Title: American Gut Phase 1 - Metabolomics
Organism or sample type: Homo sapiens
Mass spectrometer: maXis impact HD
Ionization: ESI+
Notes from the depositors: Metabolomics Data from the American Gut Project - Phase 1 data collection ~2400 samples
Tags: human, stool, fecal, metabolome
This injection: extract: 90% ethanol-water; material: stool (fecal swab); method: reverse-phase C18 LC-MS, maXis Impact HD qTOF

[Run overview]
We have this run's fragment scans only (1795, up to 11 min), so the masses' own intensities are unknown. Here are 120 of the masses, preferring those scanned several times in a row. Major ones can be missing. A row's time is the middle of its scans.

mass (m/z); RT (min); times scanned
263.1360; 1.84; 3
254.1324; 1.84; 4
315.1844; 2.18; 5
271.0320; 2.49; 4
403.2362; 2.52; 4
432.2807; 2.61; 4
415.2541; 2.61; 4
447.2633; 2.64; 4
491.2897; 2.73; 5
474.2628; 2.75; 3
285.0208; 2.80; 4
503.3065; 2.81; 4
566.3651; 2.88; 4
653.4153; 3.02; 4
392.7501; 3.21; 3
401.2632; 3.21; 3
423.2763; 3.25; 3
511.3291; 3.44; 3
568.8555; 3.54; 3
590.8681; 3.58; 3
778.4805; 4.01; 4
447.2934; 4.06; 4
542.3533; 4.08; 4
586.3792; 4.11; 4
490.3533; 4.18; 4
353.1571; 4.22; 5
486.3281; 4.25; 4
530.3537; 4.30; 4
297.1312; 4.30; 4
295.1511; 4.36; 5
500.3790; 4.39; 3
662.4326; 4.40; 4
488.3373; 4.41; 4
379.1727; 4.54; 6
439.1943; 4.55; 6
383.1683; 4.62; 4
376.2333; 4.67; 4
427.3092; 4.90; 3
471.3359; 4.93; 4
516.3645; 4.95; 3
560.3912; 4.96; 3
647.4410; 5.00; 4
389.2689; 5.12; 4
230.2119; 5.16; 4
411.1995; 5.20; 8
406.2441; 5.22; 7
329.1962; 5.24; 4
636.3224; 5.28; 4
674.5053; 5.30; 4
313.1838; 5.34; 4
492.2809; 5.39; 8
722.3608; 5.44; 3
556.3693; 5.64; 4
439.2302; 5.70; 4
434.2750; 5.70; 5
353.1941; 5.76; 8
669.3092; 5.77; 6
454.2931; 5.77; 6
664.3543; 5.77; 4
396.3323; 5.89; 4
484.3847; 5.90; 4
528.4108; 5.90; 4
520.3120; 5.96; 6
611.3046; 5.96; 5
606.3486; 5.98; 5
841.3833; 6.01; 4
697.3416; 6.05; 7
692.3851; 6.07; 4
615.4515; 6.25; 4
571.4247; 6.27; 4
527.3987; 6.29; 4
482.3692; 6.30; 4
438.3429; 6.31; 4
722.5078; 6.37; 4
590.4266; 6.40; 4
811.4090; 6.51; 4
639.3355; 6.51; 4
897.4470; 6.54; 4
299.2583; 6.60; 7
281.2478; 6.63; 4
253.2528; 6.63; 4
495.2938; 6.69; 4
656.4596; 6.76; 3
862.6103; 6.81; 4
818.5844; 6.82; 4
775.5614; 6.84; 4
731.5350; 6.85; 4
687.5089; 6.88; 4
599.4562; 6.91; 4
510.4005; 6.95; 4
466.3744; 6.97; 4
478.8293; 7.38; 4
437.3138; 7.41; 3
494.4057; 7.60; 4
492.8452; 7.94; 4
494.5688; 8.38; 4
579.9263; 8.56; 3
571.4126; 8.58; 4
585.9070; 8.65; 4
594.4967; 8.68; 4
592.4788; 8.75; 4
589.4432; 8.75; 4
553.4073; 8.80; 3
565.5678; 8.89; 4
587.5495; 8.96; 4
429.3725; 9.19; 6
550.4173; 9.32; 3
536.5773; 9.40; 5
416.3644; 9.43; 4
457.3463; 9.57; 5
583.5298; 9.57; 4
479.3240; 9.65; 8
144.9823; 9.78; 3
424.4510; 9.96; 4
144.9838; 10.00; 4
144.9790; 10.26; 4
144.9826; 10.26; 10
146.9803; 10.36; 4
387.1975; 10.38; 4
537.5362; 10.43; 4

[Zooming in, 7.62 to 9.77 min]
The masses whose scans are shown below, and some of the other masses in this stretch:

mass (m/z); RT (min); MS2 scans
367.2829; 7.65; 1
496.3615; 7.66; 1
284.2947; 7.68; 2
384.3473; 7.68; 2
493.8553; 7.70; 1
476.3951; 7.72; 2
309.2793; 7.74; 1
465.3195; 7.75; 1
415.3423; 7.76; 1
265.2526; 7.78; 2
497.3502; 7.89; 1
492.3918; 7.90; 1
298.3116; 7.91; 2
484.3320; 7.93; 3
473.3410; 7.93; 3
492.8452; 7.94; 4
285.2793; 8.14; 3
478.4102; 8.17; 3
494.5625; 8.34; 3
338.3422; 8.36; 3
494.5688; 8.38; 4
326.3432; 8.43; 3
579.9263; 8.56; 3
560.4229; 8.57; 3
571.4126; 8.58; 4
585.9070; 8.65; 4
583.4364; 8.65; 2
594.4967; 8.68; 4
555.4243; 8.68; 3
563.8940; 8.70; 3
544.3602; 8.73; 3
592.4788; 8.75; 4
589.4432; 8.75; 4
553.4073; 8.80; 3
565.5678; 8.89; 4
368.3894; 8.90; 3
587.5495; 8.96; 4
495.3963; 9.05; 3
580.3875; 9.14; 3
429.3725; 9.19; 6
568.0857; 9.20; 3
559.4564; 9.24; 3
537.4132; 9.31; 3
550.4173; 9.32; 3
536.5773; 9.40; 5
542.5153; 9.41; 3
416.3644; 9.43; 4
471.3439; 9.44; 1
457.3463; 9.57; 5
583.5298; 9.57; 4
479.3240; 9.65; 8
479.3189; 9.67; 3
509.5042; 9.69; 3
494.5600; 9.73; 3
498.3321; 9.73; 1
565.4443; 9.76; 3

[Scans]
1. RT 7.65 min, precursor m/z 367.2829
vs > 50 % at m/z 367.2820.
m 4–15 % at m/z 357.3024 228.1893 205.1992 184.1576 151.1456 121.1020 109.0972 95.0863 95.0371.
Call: Tentative composition C22H39O4+. A better scan would help confirm this.

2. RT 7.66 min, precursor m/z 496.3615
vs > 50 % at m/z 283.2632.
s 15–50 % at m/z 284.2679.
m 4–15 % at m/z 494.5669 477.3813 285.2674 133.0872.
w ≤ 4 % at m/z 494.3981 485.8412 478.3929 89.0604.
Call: Tentative composition C28H50NO6+. A better scan would help confirm this. Estimated probability 0.78.

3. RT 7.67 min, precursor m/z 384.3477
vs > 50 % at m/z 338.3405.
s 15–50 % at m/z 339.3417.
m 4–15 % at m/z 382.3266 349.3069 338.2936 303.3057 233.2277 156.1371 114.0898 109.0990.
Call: Fragments: 338.3405 C22H44NO+, 303.3057 C22H39+, 156.1371 C9H18NO+. The ion is C23H46NO3+. Estimated probability 0.98.

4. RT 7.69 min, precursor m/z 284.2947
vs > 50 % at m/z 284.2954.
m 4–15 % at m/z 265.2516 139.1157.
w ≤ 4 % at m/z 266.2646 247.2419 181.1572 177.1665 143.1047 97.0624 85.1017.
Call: Tentative composition C18H38NO+.

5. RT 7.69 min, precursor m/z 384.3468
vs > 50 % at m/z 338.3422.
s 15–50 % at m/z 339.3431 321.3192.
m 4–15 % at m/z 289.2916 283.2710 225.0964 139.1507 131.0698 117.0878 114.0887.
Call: Neutral losses: CH2O2 to 338.3422. Likely formula C23H45NO3 ([M+H]+, ion C23H46NO3+). Estimated probability 0.77.

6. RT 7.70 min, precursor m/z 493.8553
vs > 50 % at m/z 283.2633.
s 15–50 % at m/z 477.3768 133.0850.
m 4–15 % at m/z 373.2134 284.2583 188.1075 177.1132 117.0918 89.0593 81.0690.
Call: Small ions: 89.0593 C4H9O2+, 81.0690 C6H9+. Formula: undetermined. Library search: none.

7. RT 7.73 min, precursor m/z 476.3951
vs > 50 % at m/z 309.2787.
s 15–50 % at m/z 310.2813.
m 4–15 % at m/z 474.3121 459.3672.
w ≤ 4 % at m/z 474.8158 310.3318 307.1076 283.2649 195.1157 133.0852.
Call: Neutral losses: NH3 to 459.3672. The ion is C26H54NO6+. Much of the strong signal is not assigned to this ion.

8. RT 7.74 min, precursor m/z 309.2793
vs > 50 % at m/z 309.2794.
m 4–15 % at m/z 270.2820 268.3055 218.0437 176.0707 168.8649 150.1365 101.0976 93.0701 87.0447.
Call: The ion is C20H37O2+. A better scan would help confirm this.

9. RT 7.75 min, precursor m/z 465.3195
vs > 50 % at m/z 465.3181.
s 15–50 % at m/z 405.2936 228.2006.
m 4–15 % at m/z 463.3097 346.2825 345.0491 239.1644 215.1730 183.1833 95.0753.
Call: Tentative composition C25H46NaO6+. A better scan would help confirm this.

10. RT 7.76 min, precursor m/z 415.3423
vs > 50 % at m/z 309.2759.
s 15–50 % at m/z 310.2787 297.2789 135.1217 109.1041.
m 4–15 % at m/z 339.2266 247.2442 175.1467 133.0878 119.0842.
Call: Tentative composition C24H47O5+.

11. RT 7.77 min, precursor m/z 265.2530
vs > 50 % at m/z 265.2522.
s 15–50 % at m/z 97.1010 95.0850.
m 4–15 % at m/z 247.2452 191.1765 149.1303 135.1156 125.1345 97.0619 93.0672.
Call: Assigned product ions: 135.1156 C10H15+, 97.1010 C7H13+, 95.0850 C7H11+. The ion is C18H33O+.

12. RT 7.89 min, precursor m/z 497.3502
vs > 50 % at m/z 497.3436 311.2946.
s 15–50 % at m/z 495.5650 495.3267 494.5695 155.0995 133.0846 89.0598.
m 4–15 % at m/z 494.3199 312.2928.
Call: Tentative composition C28H49O7+. A better scan would help confirm this.

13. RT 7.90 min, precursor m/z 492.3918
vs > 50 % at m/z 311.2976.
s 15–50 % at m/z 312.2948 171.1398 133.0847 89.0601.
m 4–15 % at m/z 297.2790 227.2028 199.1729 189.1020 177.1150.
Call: Tentative composition C26H54NO7+. A better scan would help confirm this.

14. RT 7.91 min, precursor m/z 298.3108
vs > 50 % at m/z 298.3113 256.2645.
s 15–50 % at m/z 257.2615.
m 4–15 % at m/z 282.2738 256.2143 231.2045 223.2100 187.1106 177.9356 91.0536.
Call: Neutral losses: C3H6 to 256.2645. Likely formula C19H39NO ([M+H]+, ion C19H40NO+). A better scan would help confirm this. Estimated probability 0.86.

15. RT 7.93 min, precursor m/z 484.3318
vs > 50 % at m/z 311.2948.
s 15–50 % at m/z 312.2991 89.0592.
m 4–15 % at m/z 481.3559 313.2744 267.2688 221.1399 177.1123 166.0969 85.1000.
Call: Small ions: 166.0969 C8H12N3O+, 89.0592 C4H9O2+, 85.1000 C6H13+. Formula: undetermined. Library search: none.

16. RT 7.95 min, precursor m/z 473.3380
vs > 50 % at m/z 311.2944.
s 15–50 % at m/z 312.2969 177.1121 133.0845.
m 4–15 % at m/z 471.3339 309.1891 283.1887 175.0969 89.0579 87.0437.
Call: [M+Na]+ of C31H46O2; a weak lead is Phylloquinone, CC(=CCC1=C(C)C(=O)c2ccccc2C1=O)CCCC(C)CCCC(C)CCCC(C)C or something close to it. A better scan would help confirm this. Estimated probability 0.54.

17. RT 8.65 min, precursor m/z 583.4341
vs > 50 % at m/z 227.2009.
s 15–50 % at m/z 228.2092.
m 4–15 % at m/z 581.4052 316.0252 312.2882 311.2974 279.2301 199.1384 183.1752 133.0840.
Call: [M+K]+ of C32H64O6; a weak lead is 2-[2-[2-(2-dodecoxyethoxy)ethoxy]ethoxy]ethyl dodecanoate, CCCCCCCCCCCCOCCOCCOCCOCCOC(=O)CCCCCCCCCCC or something close to it. A better scan would help confirm this. Estimated probability 0.69.

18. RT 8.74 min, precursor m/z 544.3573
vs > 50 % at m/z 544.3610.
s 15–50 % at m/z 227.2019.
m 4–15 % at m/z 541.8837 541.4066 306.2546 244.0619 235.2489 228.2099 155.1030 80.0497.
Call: Small ions: 80.0497 C5H6N+. Formula: undetermined. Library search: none.

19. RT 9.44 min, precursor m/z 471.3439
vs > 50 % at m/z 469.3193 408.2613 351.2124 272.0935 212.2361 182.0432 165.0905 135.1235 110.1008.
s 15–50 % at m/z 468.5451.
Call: Tentative composition C30H47O4+. A better scan would help confirm this.

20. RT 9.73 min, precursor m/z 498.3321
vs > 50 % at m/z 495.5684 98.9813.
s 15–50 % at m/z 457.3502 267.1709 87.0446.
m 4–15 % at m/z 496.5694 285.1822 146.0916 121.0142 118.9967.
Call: Small ions: 146.0916 C5H12N3O2+, 87.0446 C4H7O2+. Formula: undetermined. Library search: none.

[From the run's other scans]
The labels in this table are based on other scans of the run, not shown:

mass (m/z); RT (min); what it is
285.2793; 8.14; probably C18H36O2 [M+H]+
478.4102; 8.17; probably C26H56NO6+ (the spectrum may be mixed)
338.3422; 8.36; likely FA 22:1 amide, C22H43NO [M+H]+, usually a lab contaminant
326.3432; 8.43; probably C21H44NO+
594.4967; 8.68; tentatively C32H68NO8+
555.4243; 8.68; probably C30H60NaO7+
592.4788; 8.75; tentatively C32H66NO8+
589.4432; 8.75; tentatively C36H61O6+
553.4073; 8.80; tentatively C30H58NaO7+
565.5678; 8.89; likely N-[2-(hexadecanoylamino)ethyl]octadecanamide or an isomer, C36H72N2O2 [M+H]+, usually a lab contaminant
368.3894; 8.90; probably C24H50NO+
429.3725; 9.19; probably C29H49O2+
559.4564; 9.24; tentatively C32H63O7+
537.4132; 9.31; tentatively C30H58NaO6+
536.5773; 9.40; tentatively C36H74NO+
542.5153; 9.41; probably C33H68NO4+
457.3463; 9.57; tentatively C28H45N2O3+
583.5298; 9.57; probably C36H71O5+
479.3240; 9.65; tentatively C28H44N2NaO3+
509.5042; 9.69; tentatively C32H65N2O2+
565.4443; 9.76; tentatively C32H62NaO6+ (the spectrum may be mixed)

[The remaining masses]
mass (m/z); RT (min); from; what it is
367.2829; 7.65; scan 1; tentatively C22H39O4+
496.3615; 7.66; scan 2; tentatively C28H50NO6+
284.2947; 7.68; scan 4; tentatively C18H38NO+
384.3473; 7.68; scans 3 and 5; probably C23H45NO3 [M+H]+
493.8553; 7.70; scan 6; unassigned
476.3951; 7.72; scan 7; probably C26H54NO6+ (the spectrum may be mixed)
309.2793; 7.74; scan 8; probably C20H37O2+
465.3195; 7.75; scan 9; tentatively C25H46NaO6+
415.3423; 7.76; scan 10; tentatively C24H47O5+
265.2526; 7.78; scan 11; probably C18H33O+
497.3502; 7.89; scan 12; tentatively C28H49O7+
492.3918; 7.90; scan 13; tentatively C26H54NO7+
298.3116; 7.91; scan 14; probably C19H39NO [M+H]+
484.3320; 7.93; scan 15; unassigned
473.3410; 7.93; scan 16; tentatively Phylloquinone or an isomer, C31H46O2 [M+Na]+
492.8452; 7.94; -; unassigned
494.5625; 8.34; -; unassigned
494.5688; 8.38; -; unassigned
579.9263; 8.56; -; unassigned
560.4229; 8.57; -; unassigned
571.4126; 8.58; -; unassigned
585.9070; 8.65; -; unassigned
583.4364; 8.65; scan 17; tentatively 2-[2-[2-(2-dodecoxyethoxy)ethoxy]ethoxy]ethyl dodecanoate or an isomer, C32H64O6 [M+K]+, usually a lab contaminant
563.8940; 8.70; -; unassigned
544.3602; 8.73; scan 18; unassigned
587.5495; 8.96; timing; probably [M+Na]+ of the molecule that gives 565.5678 (likely N-[2-(hexadecanoylamino)ethyl]octadecanamide or an isomer), usually a lab contaminant
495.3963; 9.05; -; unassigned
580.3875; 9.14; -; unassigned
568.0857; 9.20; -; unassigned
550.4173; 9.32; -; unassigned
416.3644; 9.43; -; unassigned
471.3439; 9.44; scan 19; tentatively C30H47O4+
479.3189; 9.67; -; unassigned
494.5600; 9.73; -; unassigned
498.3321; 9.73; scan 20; unassigned

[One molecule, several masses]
- At 8.89 min, 2 masses probably come from one molecule, likely N-[2-(hexadecanoylamino)ethyl]octadecanamide or an isomer (C36H72N2O2), usually a lab contaminant: 565.5678 [M+H]+ and 587.5495 [M+Na]+.